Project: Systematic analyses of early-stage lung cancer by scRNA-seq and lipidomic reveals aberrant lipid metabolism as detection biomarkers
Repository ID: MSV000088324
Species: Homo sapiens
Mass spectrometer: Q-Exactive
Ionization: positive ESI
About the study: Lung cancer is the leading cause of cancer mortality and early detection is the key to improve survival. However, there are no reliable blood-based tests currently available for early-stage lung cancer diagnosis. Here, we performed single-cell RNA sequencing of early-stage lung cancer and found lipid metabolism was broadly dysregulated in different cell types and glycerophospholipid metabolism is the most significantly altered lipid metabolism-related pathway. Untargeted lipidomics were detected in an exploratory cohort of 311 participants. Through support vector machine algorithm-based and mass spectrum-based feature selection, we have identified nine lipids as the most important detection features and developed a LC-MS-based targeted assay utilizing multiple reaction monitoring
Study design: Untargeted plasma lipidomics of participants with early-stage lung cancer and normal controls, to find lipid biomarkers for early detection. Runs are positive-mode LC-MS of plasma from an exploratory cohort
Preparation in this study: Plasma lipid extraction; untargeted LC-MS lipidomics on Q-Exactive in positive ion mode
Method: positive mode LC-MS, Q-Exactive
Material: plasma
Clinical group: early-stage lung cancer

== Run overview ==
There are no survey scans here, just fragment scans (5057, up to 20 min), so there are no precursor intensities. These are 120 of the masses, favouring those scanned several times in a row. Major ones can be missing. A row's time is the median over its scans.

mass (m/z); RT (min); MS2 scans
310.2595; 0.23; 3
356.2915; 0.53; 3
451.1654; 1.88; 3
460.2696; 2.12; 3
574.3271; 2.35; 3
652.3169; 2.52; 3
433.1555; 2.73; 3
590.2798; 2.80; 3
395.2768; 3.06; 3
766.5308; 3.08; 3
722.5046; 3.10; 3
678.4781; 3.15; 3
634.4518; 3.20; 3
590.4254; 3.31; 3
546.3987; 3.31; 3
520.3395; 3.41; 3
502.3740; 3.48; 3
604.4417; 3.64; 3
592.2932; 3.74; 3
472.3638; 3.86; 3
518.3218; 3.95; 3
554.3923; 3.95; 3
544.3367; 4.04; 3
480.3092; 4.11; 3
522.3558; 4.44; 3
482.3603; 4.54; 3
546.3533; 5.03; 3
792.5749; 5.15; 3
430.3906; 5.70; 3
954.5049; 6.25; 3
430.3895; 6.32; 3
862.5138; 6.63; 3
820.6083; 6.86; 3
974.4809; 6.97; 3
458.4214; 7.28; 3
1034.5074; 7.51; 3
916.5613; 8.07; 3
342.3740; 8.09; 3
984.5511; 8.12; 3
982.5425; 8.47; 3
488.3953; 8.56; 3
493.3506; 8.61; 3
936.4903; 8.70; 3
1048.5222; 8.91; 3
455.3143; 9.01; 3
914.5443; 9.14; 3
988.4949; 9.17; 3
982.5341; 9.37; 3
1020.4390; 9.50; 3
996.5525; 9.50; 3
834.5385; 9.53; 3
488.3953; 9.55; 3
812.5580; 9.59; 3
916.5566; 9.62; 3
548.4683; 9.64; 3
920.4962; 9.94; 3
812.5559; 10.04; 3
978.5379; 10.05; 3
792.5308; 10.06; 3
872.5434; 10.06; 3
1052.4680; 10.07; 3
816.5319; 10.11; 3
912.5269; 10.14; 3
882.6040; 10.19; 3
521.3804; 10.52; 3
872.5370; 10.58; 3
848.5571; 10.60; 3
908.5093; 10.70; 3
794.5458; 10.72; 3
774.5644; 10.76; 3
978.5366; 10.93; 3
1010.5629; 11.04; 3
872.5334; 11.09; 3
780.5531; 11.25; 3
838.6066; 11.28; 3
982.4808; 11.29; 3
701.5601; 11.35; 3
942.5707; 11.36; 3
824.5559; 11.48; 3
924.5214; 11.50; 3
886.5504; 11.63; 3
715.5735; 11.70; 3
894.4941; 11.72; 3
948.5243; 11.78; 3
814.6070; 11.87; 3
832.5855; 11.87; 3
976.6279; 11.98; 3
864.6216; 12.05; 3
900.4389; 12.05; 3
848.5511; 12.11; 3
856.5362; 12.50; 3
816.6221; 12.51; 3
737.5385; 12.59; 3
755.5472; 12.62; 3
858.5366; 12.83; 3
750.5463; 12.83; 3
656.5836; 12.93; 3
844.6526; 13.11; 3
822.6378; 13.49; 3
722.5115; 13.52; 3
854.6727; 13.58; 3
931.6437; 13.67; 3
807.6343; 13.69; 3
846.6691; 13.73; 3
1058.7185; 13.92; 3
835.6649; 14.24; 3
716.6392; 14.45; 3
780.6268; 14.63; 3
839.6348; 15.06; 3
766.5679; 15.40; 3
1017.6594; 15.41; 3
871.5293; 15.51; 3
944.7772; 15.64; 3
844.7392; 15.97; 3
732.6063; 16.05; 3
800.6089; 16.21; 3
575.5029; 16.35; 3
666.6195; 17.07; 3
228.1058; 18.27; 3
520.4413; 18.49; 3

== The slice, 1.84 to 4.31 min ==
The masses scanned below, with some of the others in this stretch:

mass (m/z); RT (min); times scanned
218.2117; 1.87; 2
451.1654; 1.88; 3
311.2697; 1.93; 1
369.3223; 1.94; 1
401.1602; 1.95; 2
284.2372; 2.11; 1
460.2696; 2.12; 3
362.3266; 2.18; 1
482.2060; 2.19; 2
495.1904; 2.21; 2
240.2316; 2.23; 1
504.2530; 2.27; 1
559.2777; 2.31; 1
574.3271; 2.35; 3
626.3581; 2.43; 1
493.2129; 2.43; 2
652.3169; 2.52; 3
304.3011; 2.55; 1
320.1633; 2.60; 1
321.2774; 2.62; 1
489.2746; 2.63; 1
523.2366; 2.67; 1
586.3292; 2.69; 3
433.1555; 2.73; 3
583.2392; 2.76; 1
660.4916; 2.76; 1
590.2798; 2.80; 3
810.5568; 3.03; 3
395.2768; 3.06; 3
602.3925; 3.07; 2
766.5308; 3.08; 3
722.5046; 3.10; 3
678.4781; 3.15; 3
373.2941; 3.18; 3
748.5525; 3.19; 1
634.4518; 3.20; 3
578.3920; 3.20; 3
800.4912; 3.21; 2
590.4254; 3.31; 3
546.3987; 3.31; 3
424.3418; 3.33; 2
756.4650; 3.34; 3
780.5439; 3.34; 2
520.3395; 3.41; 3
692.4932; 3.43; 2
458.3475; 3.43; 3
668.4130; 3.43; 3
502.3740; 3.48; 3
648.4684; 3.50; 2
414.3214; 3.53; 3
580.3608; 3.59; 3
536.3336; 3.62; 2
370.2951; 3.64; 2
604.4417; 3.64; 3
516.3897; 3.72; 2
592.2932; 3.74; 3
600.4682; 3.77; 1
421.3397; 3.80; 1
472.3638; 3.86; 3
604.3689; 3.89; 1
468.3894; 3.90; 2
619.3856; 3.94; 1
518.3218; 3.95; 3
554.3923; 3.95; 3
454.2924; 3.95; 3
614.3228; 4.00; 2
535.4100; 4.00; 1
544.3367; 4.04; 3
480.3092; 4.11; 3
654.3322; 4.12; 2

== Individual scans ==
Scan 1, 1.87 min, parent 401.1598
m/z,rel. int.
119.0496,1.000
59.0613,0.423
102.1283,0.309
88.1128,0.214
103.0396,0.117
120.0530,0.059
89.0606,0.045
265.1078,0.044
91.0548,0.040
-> Likely formula C22H24O7 ([M+H]+, ion C22H25O7+). (p = 0.91).
Peak assignments:
89.0606 = C4H9O2+
91.0548 = C7H7+
103.0396 = C4H7O3+
119.0496 = C8H7O+
265.1078 = C14H17O5+
Ranked candidates for C22H24O7 [M+H]+:
Cc1ccc(C(=O)OCC2OC(O)C(C)(O)C2OC(=O)c2ccc(C)cc2)cc1, p=28%
something else, p=72%

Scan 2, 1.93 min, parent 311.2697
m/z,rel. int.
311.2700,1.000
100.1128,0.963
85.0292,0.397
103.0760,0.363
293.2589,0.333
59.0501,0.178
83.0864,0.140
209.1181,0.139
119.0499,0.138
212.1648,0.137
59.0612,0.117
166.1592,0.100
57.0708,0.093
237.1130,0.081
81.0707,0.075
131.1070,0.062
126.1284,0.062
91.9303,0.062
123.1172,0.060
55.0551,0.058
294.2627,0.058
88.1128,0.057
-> Tentative composition C18H35N2O2+. (p = 0.59).
Peak assignments:
55.0551 = C4H7+
57.0708 = C4H9+
59.0501 = C3H7O+
59.0612 = C2H7N2+
81.0707 = C6H9+
83.0864 = C6H11+
85.0292 = C4H5O2+
88.1128 = C5H14N+
100.1128 = C6H14N+
103.0760 = C5H11O2+
119.0499 = C8H7O+
123.1172 = C9H15+
126.1284 = C8H16N+
131.1070 = C7H15O2+
166.1592 = C11H20N+
212.1648 = C12H22NO2+ (C6H13N lost)
293.2589 = C18H33N2O+ (H2O lost)
311.2700 = C18H35N2O2+ (precursor)

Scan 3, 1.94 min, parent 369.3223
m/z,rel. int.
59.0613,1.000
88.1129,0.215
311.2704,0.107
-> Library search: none. Candidate ion formulas, none certain: C20H41N4O2+, score 0.56. Top candidate: [M+H]+ of C20H40N4O2. Assuming C20H41N4O2+: fragments: 311.2704 C18H35N2O2+, 88.1129 C5H14N+, 59.0613 C2H7N2+.

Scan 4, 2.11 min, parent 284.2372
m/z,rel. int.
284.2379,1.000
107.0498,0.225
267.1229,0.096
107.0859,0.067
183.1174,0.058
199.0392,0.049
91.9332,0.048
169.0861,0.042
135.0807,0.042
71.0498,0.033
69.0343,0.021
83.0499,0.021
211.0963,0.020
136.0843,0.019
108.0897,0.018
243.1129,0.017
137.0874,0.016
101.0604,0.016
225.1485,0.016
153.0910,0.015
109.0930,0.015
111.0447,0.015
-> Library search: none. No formula scored well. Fragments with one fitting formula: 107.0859 C8H11+, 83.0499 C5H7O+, 71.0498 C4H7O+, 69.0343 C4H5O+.

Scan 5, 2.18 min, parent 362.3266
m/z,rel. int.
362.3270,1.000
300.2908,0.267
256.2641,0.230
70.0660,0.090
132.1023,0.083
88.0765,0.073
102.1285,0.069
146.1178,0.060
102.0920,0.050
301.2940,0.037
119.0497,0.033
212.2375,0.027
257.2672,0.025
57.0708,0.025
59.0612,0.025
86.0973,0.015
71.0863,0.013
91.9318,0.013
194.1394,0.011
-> Composition C20H44NO4+; not identified further. (p = 1.00). Class: Organonitrogen compounds.
Peak assignments:
57.0708 = C4H9+
70.0660 = C4H8N+
71.0863 = C5H11+
86.0973 = C5H12N+
88.0765 = C4H10NO+
102.0920 = C5H12NO+
102.1285 = C6H16N+
132.1023 = C6H14NO2+
146.1178 = C7H16NO2+
194.1394 = C8H20NO4+
212.2375 = C14H30N+
256.2641 = C16H34NO+
300.2908 = C18H38NO2+ (C2H6O2 lost)
362.3270 = C20H44NO4+ (precursor)

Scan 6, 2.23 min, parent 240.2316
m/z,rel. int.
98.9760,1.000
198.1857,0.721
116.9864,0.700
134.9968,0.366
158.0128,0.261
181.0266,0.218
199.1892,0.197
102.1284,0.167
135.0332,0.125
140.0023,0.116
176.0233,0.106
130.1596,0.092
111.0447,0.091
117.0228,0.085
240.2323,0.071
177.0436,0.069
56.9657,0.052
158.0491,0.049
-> Tentative composition C15H30NO+. Much of the strong signal is not assigned to this ion.

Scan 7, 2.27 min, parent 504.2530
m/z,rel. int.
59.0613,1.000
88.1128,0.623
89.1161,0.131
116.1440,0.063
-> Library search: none. No formula scored well. Fragments with one fitting formula: 116.1440 C7H18N+, 88.1128 C5H14N+, 59.0613 C2H7N2+.

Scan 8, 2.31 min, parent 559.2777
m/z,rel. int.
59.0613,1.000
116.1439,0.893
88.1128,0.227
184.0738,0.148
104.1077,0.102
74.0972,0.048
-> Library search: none. No formula scored well. Fragments with one fitting formula: 116.1439 C7H18N+, 104.1077 C5H14NO+, 88.1128 C5H14N+, 59.0613 C2H7N2+.

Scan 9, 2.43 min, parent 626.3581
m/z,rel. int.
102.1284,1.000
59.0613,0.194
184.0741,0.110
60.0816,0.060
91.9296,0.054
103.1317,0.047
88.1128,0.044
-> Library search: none. No formula scored well. Fragments with one fitting formula: 102.1284 C6H16N+, 60.0816 C3H10N+, 59.0613 C2H7N2+.

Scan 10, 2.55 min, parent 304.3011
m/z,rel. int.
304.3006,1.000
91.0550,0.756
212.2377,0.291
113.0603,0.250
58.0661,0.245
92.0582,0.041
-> [M]+ of C21H38N: Benzododecinium, CCCCCCCCCCCC[N+](C)(C)Cc1ccccc1, or an isomer much like it. (p = 0.97). Class: Benzene and substituted derivatives.
Peak assignments:
58.0661 = C3H8N+
91.0550 = C7H7+
212.2377 = C14H30N+ (C7H8 lost)
304.3006 = C21H38N+ (precursor)

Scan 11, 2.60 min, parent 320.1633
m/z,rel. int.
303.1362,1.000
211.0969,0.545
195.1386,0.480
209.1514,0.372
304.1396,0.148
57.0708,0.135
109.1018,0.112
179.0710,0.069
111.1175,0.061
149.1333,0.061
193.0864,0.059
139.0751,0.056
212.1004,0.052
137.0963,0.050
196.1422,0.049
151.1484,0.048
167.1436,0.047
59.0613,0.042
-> Tentative composition C13H26N3O4S+. The call may need more than this one scan. (p = 0.57).
Peak assignments:
57.0708 = C4H9+
59.0613 = C2H7N2+
109.1018 = C8H13+
111.1175 = C8H15+
137.0963 = C9H13O+
149.1333 = C11H17+
151.1484 = C11H19+
167.1436 = C11H19O+
179.0710 = C10H11O3+
193.0864 = C11H13O3+
195.1386 = C12H19O2+
209.1514 = C8H21N2O4+
211.0969 = C11H15O4+

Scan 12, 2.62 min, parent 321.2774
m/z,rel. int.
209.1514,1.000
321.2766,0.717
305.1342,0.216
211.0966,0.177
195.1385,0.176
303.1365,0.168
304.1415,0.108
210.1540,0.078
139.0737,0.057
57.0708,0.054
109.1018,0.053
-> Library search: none. No formula scored well. Fragments with one fitting formula: 109.1018 C8H13+, 57.0708 C4H9+.

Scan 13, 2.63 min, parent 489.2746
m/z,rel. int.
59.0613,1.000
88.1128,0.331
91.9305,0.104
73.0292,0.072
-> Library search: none. Candidate ion formulas, none certain: C30H37N2O4+, score 0.16. Fragments with one fitting formula: 88.1128 C5H14N+, 73.0292 C3H5O2+, 59.0613 C2H7N2+.

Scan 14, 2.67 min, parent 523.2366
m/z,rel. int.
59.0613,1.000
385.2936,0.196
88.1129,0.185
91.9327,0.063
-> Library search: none. No formula scored well. Fragments with one fitting formula: 88.1129 C5H14N+, 59.0613 C2H7N2+.

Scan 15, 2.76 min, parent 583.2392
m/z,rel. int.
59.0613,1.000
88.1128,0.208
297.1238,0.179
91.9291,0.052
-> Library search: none. No formula scored well. Fragments with one fitting formula: 88.1128 C5H14N+, 59.0613 C2H7N2+.

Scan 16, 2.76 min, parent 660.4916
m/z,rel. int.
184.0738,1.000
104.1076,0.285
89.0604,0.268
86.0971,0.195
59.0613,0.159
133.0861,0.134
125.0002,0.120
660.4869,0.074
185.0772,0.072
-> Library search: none. No formula scored well. Fragments with one fitting formula: 104.1076 C5H14NO+, 89.0604 C4H9O2+, 86.0971 C5H12N+, 59.0613 C2H7N2+.

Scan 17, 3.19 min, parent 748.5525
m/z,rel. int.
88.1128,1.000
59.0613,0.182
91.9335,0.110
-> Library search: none. No formula scored well. Fragments with one fitting formula: 88.1128 C5H14N+, 59.0613 C2H7N2+.

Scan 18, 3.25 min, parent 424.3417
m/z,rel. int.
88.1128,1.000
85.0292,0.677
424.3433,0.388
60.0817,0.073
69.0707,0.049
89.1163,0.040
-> Composition C25H46NO4+; not identified further. (p = 0.98). Class: Fatty Acyls. A better scan would help confirm this.
Peak assignments:
60.0817 = C3H10N+
69.0707 = C5H9+
85.0292 = C4H5O2+
88.1128 = C5H14N+
424.3433 = C25H46NO4+ (precursor)

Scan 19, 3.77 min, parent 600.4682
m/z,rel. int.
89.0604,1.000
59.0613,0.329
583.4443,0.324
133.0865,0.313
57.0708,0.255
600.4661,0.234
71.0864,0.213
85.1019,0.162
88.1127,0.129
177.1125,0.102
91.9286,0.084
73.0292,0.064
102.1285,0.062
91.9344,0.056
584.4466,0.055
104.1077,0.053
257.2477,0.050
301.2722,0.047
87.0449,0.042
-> [M+NH4]+ of C30H62O10; probably Polidocanol, CCCCCCCCCCCCOCCOCCOCCOCCOCCOCCOCCOCCOCCO or a near isomer. (p = 0.78). Class: Organooxygen compounds.
Peak assignments:
57.0708 = C4H9+
71.0864 = C5H11+
73.0292 = C3H5O2+
85.1019 = C6H13+
87.0449 = C4H7O2+
89.0604 = C4H9O2+
133.0865 = C6H13O3+
177.1125 = C8H17O4+
257.2477 = C16H33O2+
583.4443 = C30H63O10+ (NH3 lost)
600.4661 = C30H66NO10+ (precursor)

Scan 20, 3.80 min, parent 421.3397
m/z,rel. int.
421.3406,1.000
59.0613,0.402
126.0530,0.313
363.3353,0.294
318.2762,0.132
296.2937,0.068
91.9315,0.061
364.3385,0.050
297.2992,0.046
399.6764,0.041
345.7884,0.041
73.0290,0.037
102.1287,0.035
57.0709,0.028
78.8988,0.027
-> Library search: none. No formula scored well. Fragments with one fitting formula: 102.1287 C6H16N+, 73.0290 C3H5O2+, 59.0613 C2H7N2+, 57.0709 C4H9+.

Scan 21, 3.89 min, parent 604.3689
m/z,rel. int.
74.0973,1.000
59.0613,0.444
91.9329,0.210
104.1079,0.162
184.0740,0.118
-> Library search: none. No formula scored well. Fragments with one fitting formula: 104.1079 C5H14NO+, 74.0973 C4H12N+, 59.0613 C2H7N2+.

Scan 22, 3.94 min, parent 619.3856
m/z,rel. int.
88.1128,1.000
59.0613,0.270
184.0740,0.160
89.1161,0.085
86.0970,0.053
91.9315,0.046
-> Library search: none. No formula scored well. Fragments with one fitting formula: 88.1128 C5H14N+, 86.0970 C5H12N+, 59.0613 C2H7N2+.

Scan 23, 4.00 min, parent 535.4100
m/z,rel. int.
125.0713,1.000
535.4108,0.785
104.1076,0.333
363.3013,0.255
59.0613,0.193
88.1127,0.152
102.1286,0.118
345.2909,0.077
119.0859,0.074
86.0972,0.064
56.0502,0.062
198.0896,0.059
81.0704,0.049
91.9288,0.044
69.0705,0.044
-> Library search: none. Candidate ion formulas, none certain: C31H55N2O5+, score 0.32. Fragments with one fitting formula: 119.0859 C9H11+, 104.1076 C5H14NO+, 102.1286 C6H16N+, 88.1127 C5H14N+, 86.0972 C5H12N+, 59.0613 C2H7N2+, 56.0502 C3H6N+.

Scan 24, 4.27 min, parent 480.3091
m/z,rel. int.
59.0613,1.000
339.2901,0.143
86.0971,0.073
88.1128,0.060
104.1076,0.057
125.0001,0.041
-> Composition C23H47NO7P+; not identified further. Much of the strong signal is not assigned to this ion.

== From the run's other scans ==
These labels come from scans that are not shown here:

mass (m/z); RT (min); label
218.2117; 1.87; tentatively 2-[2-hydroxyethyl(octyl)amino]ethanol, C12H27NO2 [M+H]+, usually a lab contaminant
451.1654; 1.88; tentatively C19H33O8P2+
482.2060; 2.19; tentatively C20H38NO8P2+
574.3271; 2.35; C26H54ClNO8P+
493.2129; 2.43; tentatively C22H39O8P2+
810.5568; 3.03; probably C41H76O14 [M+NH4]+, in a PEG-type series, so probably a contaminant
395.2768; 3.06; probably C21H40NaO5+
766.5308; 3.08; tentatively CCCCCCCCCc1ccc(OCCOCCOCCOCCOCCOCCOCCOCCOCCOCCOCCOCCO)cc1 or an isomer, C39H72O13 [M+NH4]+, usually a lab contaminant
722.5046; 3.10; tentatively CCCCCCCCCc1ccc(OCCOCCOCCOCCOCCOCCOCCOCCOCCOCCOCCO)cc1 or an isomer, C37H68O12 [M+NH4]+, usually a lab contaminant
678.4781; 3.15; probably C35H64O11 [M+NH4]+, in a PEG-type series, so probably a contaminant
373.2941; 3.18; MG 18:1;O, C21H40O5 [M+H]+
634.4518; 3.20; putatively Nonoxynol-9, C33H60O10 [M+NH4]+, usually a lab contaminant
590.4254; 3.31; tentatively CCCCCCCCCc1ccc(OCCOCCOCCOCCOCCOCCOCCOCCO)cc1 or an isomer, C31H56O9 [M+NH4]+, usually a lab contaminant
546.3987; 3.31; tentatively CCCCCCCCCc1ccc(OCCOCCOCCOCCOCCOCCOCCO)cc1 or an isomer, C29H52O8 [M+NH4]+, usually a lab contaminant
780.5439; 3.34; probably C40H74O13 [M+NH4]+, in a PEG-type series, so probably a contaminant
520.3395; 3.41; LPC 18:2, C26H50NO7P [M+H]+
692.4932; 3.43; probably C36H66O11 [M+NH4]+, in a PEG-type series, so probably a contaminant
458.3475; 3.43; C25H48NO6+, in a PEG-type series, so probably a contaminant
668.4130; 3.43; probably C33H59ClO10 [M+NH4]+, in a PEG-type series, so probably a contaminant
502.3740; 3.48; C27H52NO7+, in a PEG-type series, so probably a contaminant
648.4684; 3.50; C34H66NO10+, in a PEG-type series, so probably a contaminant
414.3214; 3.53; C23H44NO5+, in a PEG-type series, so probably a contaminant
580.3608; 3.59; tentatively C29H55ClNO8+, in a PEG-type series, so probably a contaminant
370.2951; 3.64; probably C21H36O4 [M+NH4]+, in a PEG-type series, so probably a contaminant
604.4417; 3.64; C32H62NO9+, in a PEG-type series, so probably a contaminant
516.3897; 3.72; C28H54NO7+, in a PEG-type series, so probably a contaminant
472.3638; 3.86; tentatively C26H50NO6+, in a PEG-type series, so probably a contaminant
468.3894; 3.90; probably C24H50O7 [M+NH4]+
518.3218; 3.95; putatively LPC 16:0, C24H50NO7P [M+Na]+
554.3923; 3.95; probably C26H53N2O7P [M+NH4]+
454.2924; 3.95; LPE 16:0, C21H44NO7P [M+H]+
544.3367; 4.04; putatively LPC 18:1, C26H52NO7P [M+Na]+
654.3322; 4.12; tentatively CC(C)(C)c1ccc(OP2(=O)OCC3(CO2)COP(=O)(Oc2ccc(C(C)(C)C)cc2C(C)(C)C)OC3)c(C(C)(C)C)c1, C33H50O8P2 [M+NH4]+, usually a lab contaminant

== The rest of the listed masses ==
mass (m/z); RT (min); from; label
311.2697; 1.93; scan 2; tentatively C18H35N2O2+
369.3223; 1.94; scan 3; not assigned
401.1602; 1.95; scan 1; probably C22H24O7 [M+H]+
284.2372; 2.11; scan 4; not assigned
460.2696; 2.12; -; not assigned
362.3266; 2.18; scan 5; C20H44NO4+
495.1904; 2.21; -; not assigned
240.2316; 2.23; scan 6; tentatively C15H30NO+ (the spectrum may be mixed)
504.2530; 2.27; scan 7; not assigned
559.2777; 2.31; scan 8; not assigned
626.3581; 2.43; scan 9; not assigned
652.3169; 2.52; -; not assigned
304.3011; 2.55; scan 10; Benzododecinium or an isomer, C21H38N [M]+, usually a lab contaminant
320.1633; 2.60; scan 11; tentatively C13H26N3O4S+
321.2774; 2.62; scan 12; not assigned
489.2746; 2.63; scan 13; not assigned
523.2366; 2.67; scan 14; not assigned
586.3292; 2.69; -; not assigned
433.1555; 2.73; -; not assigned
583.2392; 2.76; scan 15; not assigned
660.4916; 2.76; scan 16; not assigned
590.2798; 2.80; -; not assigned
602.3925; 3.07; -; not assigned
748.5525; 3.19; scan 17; not assigned
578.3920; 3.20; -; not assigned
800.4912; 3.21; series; likely a PEG-type polymer or detergent, one of a series with steps of C2H4O
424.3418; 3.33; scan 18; probably C25H46NO4+
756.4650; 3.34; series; likely a PEG-type polymer or detergent, one of a series with steps of C2H4O
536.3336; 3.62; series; likely a PEG-type polymer or detergent, one of a series with steps of C2H4O
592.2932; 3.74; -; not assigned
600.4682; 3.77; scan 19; likely Polidocanol or an isomer, C30H62O10 [M+NH4]+, usually a lab contaminant
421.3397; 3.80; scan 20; not assigned
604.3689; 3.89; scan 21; not assigned
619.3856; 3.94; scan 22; not assigned
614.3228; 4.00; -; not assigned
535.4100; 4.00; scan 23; not assigned
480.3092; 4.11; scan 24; probably C23H47NO7P+ (the spectrum may be mixed)